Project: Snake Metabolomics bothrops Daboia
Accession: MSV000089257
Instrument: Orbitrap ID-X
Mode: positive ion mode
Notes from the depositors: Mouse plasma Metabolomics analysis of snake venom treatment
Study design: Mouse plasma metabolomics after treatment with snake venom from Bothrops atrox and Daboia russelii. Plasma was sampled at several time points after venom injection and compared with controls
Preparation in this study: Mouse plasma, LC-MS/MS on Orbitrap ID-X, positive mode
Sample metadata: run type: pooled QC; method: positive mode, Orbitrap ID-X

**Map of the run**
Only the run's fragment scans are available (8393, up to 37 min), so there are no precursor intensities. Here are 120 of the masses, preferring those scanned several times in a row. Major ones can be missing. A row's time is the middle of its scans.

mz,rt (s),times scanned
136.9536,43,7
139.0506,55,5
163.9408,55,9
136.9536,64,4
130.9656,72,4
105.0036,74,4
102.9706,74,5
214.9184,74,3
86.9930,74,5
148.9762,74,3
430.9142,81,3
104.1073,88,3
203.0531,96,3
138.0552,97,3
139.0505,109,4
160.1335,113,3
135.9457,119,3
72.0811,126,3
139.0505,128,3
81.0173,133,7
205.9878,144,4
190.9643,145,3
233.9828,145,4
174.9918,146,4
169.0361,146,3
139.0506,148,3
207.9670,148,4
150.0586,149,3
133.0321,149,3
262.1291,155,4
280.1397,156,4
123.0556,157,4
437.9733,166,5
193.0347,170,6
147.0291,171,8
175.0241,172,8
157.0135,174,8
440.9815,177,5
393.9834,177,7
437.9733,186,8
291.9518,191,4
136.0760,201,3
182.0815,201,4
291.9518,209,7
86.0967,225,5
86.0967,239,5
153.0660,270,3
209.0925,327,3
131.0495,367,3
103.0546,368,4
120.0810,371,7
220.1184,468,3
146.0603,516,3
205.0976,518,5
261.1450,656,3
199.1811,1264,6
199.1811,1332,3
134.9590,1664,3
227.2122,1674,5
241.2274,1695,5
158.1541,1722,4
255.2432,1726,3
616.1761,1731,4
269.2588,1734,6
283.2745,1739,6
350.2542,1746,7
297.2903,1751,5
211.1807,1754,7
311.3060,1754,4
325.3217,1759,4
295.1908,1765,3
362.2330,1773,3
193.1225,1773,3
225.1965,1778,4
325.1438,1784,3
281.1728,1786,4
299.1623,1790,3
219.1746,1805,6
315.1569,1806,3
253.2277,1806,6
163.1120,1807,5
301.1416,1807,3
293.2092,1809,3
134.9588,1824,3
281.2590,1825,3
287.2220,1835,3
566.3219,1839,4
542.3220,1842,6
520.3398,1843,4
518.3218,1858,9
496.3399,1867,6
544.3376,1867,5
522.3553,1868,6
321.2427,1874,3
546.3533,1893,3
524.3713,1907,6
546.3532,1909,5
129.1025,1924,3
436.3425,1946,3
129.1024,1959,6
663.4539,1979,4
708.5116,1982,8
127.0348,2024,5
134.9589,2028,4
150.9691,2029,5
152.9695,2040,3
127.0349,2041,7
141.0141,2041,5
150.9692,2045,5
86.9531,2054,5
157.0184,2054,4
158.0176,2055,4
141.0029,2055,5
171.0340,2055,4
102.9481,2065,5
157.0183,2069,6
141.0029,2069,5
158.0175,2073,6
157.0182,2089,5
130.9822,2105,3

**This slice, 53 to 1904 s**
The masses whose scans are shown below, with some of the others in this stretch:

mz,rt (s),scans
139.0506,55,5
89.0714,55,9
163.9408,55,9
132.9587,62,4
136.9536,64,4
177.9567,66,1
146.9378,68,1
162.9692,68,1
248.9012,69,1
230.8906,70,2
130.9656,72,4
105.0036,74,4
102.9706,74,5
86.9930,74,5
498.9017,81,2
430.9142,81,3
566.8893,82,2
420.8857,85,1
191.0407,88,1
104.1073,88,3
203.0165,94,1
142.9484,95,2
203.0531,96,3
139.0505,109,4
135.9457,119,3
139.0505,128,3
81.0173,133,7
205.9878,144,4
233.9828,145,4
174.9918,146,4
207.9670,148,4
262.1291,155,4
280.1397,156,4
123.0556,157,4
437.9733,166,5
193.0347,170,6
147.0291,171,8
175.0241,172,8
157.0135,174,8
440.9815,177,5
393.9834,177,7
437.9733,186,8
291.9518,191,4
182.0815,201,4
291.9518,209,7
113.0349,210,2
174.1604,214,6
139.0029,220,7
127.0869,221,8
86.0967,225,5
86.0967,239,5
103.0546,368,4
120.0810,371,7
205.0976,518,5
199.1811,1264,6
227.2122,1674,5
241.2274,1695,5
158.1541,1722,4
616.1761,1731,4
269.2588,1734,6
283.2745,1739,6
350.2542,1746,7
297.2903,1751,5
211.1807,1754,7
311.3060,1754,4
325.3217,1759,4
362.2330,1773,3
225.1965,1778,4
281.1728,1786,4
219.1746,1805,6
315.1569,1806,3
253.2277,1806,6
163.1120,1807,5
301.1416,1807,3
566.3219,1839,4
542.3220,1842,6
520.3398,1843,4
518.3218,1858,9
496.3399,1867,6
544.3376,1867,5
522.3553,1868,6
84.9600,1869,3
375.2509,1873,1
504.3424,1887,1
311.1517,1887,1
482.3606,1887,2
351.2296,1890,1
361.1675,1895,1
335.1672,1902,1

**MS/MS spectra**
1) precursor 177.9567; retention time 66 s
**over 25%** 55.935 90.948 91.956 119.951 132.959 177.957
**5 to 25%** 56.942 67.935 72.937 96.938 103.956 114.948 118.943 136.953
Reads as inorganic or metal-containing ion. Estimated probability 0.80.

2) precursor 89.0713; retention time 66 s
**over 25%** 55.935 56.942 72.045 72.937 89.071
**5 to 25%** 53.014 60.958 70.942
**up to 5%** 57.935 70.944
Reads as inorganic or metal-containing ion. Estimated probability 0.80.

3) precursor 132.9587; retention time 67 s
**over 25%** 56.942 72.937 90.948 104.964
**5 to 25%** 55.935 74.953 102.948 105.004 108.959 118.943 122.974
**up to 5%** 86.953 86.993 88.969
Reads as inorganic or metal-containing ion. Estimated probability 0.80.

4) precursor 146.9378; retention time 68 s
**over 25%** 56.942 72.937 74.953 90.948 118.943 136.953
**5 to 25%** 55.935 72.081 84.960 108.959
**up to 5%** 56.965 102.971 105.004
Reads as inorganic or metal-containing ion. Estimated probability 0.80.

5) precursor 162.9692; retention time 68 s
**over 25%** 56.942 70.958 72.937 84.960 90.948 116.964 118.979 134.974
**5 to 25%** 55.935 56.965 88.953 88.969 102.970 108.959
Reads as inorganic or metal-containing ion. Estimated probability 0.80.

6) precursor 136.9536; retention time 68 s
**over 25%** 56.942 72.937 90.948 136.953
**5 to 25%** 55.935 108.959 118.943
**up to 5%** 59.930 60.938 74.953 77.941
Reads as inorganic or metal-containing ion. Estimated probability 0.80.

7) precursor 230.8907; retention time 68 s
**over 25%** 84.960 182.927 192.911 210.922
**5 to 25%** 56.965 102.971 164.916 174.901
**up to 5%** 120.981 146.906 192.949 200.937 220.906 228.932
Reads as inorganic or metal-containing ion. Estimated probability 0.80.

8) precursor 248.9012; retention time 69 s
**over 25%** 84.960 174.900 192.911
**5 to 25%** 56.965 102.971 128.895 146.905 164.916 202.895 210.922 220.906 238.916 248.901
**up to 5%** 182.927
Reads as inorganic or metal-containing ion. Estimated probability 0.80.

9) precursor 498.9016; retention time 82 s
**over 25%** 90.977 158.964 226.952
Reads as salt cluster ion. Estimated probability 0.96.

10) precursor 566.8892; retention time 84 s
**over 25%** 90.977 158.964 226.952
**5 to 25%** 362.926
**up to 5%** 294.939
Reads as salt cluster ion. Estimated probability 0.80.

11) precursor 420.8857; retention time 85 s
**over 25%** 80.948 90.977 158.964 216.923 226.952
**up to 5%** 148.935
Reads as inorganic or metal-containing ion. Estimated probability 0.80.

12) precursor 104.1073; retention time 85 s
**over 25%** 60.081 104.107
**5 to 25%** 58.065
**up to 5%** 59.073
[M]+ of C5H14NO, probably Choline, C[N+](C)(C)CCO. Estimated probability 0.82.
Structure candidates for C5H14NO [M]+, most likely first: Choline, C[N+](C)(C)CCO: 82%; something else: 18%
Peak assignments: m/z 58.065 C3H8N+ dimethyliminium; m/z 60.081 C3H10N+ protonated trimethylamine; m/z 104.107 C5H14NO+ (precursor)

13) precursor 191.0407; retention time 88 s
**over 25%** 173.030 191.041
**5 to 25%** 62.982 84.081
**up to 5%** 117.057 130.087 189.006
Losses from the precursor: H2O to 173.030.

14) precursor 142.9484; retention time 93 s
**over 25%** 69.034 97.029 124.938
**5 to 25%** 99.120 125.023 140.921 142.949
Losses from the precursor: H2O to 124.938.

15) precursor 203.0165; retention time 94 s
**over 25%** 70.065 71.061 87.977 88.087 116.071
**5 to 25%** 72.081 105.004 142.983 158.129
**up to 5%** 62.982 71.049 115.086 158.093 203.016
No confident match or formula.

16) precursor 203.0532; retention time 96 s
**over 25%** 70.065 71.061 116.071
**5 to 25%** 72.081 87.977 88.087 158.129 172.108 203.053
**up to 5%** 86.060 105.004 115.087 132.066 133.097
No annotation.

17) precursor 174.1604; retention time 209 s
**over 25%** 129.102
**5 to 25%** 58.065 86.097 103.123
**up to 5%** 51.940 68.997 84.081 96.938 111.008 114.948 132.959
The ion is C8H20N3O+. Estimated probability 0.98.
Peak assignments: m/z 58.065 C3H8N+ (loss of C5H12N2O); m/z 84.081 C5H10N+ (loss of C3H10N2O); m/z 86.097 C5H12N+ (loss of C3H8N2O); m/z 103.123 C5H15N2+ (loss of C3H5NO); m/z 129.102 C6H13N2O+ (loss of C2H7N)

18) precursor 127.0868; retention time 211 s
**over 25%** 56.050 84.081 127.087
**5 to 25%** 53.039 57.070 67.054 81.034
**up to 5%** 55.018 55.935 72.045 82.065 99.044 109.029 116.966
Likely formula C6H10N2O ([M+H]+, ion C6H11N2O+). Estimated probability 0.91.
Structure candidates for C6H10N2O [M+H]+, most likely first: C=CC1NC(=O)NC1C (in silico): 14%; 4-ethyl-5,6-dihydro-1H-pyrimidin-2-one, CCC1=NC(=O)NCC1: 10%; 5-ethyl-3,4-dihydro-1H-pyrimidin-2-one, CCC1=CNC(=O)NC1: 6%; 5-ethyl-4-methyl-1,3-oxazol-2-amine, CCc1oc(N)nc1C: 4%; 4-ethyl-5-methyl-1,3-oxazol-2-amine, CCc1nc(N)oc1C: 4%; something else: 62%
Peak assignments: m/z 53.039 C4H5+ (loss of C2H6N2O); m/z 55.018 C3H3O+ (loss of C3H8N2); m/z 56.050 C3H6N+ (loss of C3H5NO); m/z 57.070 C4H9+ (loss of C2H2N2O); m/z 67.054 C5H7+ (loss of CH4N2O); m/z 81.034 C5H5O+ (loss of CH6N2); m/z 84.081 C5H10N+ (loss of HNCO); m/z 127.087 C6H11N2O+ (precursor)

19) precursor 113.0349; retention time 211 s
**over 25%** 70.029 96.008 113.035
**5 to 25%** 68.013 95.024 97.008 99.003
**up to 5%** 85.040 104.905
Likely formula C4H4N2O2 ([M+H]+, ion C4H5N2O2+). Estimated probability 0.98. Class: Diazines.
Structure candidates for C4H4N2O2 [M+H]+, most likely first: Uracil, O=c1cc[nH]c(=O)[nH]1: 39%; something else: 61%
Peak assignments: m/z 68.013 C3H2NO+ (loss of CH3NO); m/z 70.029 C3H4NO+ (loss of HNCO); m/z 85.040 C3H5N2O+ (loss of CO); m/z 95.024 C4H3N2O+ (loss of H2O); m/z 96.008 C4H2NO2+ (loss of NH3); m/z 113.035 C4H5N2O2+ (precursor)

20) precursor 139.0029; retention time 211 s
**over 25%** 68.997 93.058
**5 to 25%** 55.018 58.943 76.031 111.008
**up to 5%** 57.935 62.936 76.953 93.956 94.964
The ion is C6H3O4+. Estimated probability 0.97.
Structure candidates for C6H4O5 [M+H-H2O]+, most likely first: 4-hydroxy-6-oxopyran-3-carboxylic acid, O=C(O)c1coc(=O)cc1O: 12%; 4-hydroxy-6-oxopyran-2-carboxylic acid, O=C(O)c1cc(O)cc(=O)o1: 10%; 2-hydroxy-6-oxopyran-4-carboxylic acid, O=C(O)c1cc(O)oc(=O)c1: 8%; something else: 70%
Peak assignments: m/z 55.018 C3H3O+ (loss of C3O3); m/z 68.997 C3HO2+ (loss of C3H2O2); m/z 111.008 C5H3O3+ (loss of CO)

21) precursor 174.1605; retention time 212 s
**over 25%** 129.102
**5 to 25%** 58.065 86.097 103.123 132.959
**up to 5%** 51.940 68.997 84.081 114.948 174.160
The ion is C8H20N3O+. Estimated probability 0.98.
Peak assignments: m/z 58.065 C3H8N+ (loss of C5H12N2O); m/z 84.081 C5H10N+ (loss of C3H10N2O); m/z 86.097 C5H12N+ (loss of C3H8N2O); m/z 103.123 C5H15N2+ (loss of C3H5NO); m/z 129.102 C6H13N2O+ (loss of C2H7N); m/z 174.160 C8H20N3O+ (precursor)

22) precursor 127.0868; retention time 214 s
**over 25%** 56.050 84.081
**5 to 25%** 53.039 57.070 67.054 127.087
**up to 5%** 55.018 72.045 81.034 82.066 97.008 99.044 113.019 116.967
Likely formula C6H10N2O ([M+H]+, ion C6H11N2O+). Estimated probability 0.91.
Structure candidates for C6H10N2O [M+H]+, most likely first: C=CC1NC(=O)NC1C (in silico): 14%; 4-ethyl-5,6-dihydro-1H-pyrimidin-2-one, CCC1=NC(=O)NCC1: 10%; 5-ethyl-3,4-dihydro-1H-pyrimidin-2-one, CCC1=CNC(=O)NC1: 6%; 5-ethyl-4-methyl-1,3-oxazol-2-amine, CCc1oc(N)nc1C: 4%; 4-ethyl-5-methyl-1,3-oxazol-2-amine, CCc1nc(N)oc1C: 4%; something else: 62%
Peak assignments: m/z 53.039 C4H5+ (loss of C2H6N2O); m/z 55.018 C3H3O+ (loss of C3H8N2); m/z 56.050 C3H6N+ (loss of C3H5NO); m/z 57.070 C4H9+ (loss of C2H2N2O); m/z 67.054 C5H7+ (loss of CH4N2O); m/z 72.045 C3H6NO+ (loss of C3H5N); m/z 84.081 C5H10N+ (loss of HNCO); m/z 127.087 C6H11N2O+ (precursor)

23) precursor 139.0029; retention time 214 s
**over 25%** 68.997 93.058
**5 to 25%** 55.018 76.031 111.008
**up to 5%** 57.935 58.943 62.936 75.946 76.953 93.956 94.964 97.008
The ion is C6H3O4+. Estimated probability 0.97.
Structure candidates for C6H4O5 [M+H-H2O]+, most likely first: 4-hydroxy-6-oxopyran-3-carboxylic acid, O=C(O)c1coc(=O)cc1O: 12%; 4-hydroxy-6-oxopyran-2-carboxylic acid, O=C(O)c1cc(O)cc(=O)o1: 10%; 2-hydroxy-6-oxopyran-4-carboxylic acid, O=C(O)c1cc(O)oc(=O)c1: 8%; something else: 70%
Peak assignments: m/z 55.018 C3H3O+ (loss of C3O3); m/z 68.997 C3HO2+ (loss of C3H2O2); m/z 111.008 C5H3O3+ (loss of CO)

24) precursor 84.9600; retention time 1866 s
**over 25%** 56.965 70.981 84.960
Probably not a sample metabolite as such: calcium adduct ion, CaCHO2+. Estimated probability 0.93.

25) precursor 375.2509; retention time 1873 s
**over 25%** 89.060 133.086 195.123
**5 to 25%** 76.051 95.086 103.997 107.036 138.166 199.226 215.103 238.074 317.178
No confident match or formula.

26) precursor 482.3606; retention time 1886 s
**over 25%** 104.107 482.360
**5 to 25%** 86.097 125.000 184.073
Likely the lipid LPC O-16:0 (C24H52NO6P, [M+H]+). Estimated probability 0.84.
Peak assignments: m/z 86.097 C5H12N+; m/z 104.107 C5H14NO+; m/z 125.000 C2H6O4P+; m/z 184.073 C5H15NO4P+; m/z 482.360 C24H53NO6P+ (precursor)

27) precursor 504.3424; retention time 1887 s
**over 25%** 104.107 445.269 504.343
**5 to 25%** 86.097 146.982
Comes out with scan 26, and the two masses fit one molecule, C24H52NO6P, as [M+H]+ there and [M+Na]+ here. Tentatively the lipid LPC O-16:0 (C24H52NO6P, [M+Na]+). Estimated probability 0.64.
Peak assignments: m/z 86.097 C5H12N+; m/z 104.107 C5H14NO+; m/z 146.982 C2H5NaO4P+; m/z 445.269 C21H43NaO6P+ (loss of C3H9N); m/z 504.343 C24H52NNaO6P+ (precursor)

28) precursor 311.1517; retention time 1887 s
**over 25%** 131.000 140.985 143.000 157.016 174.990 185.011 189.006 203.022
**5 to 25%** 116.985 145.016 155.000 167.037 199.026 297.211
Unassigned.

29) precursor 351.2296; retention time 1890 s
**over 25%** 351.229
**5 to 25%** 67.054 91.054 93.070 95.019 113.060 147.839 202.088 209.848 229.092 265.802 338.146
Tentative composition C22H32NaO2+.

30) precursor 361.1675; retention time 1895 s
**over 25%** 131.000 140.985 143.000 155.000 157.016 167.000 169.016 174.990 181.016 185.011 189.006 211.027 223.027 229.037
Probably not a sample metabolite as such: nickel adduct ion, NiC17H34NOCl+. Estimated probability 0.69.

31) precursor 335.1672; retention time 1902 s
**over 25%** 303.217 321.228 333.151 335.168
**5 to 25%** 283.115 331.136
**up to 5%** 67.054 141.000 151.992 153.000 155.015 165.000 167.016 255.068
Probably not a sample metabolite as such: iron adduct ion, FeC18H31O2+. A better scan would help confirm this. Estimated probability 0.73.

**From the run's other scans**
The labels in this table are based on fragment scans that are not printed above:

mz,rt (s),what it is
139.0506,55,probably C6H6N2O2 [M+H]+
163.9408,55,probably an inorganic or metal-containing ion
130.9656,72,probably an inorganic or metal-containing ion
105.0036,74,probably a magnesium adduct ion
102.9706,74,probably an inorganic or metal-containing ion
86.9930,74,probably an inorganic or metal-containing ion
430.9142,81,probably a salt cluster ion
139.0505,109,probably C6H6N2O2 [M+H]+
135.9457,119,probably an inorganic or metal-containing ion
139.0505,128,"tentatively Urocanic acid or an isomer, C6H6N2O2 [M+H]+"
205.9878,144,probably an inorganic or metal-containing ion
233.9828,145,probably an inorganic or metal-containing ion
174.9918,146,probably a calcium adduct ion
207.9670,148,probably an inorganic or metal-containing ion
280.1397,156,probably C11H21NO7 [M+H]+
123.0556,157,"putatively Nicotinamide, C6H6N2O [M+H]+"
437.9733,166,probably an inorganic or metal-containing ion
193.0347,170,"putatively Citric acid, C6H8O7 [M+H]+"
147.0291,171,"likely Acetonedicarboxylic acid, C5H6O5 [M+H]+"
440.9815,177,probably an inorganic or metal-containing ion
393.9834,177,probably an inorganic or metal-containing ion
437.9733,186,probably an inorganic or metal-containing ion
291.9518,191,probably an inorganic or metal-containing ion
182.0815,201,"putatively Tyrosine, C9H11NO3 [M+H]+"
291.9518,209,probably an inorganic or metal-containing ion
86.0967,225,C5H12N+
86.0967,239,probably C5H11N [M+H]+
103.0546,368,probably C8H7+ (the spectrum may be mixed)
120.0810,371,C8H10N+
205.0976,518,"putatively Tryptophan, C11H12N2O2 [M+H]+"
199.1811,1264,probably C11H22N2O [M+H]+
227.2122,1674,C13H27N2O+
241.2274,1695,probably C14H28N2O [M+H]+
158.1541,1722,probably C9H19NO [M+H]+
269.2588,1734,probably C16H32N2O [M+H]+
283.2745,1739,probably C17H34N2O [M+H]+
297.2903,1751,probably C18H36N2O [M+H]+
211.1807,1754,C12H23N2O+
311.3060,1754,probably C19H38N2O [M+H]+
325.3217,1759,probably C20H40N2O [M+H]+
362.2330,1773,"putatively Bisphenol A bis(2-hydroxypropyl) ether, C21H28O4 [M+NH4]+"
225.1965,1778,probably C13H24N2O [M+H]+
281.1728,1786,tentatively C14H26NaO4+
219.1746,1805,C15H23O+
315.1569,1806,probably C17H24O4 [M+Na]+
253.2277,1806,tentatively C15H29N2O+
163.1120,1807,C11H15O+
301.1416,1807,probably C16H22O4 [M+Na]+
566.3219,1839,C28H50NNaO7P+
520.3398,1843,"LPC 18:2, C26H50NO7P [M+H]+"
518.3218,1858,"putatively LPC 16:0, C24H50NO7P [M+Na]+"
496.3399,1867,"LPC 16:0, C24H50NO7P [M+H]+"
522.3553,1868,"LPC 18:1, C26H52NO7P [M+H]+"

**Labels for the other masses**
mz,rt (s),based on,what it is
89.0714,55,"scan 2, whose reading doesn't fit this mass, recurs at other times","unknown (perhaps background, or a peak's tail)"
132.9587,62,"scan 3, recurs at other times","probably an inorganic or metal-containing ion (perhaps background, or a peak's tail)"
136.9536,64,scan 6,probably an inorganic or metal-containing ion
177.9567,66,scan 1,probably an inorganic or metal-containing ion
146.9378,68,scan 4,probably an inorganic or metal-containing ion
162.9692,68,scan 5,probably an inorganic or metal-containing ion
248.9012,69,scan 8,probably an inorganic or metal-containing ion
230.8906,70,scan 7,probably an inorganic or metal-containing ion
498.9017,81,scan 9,probably a salt cluster ion
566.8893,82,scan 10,probably a salt cluster ion
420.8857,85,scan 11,probably an inorganic or metal-containing ion
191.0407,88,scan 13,unknown
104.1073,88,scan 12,"likely Choline, C5H14NO [M]+"
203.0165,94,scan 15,unknown
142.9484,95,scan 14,unknown
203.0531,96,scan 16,unknown
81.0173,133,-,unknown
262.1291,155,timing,probably [M+H-H2O]+ of the molecule that gives 280.1397 (C11H21NO7)
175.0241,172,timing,probably [M+H-H2O]+ of the molecule that gives 193.0347 (putatively Citric acid)
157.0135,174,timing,probably [M+H-2H2O]+ of the molecule that gives 193.0347 (putatively Citric acid)
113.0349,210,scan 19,probably C4H4N2O2 [M+H]+
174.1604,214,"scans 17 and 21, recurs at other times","C8H20N3O+ (perhaps background, or a peak's tail)"
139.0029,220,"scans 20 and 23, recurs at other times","C6H3O4+ (perhaps background, or a peak's tail)"
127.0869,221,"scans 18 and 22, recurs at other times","probably C6H10N2O [M+H]+ (perhaps background, or a peak's tail)"
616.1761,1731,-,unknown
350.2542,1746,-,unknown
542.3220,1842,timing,probably [M+Na]+ of the molecule that gives 520.3398 (LPC 18:2)
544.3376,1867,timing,probably [M+Na]+ of the molecule that gives 522.3553 (LPC 18:1)
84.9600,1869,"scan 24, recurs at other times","probably a calcium adduct ion (perhaps background, or a peak's tail)"
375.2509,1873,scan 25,unknown
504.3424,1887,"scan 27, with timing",probably [M+Na]+ of the molecule that gives 482.3606 (likely LPC O-16:0)
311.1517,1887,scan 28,unknown
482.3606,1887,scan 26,"likely LPC O-16:0, C24H52NO6P [M+H]+"
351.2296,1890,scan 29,tentatively C22H32NaO2+
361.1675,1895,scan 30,probably a nickel adduct ion
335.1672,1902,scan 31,probably an iron adduct ion

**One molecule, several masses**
- At 156 s, 2 masses probably come from one molecule, C11H21NO7: 280.1397 [M+H]+ and 262.1291 [M+H-H2O]+.
- At 170 s, 3 masses probably come from one molecule, putatively Citric acid (C6H8O7): 193.0347 [M+H]+, 175.0241 [M+H-H2O]+ and 157.0135 [M+H-2H2O]+.
- At 1843 s, 2 masses probably come from one molecule, LPC 18:2 (C26H50NO7P): 520.3398 [M+H]+ and 542.3220 [M+Na]+.
- At 1868 s, 2 masses probably come from one molecule, LPC 18:1 (C26H52NO7P): 522.3553 [M+H]+ and 544.3376 [M+Na]+.
- At 1887 s, 2 masses probably come from one molecule, likely LPC O-16:0 (C24H52NO6P): 482.3606 [M+H]+ and 504.3424 [M+Na]+.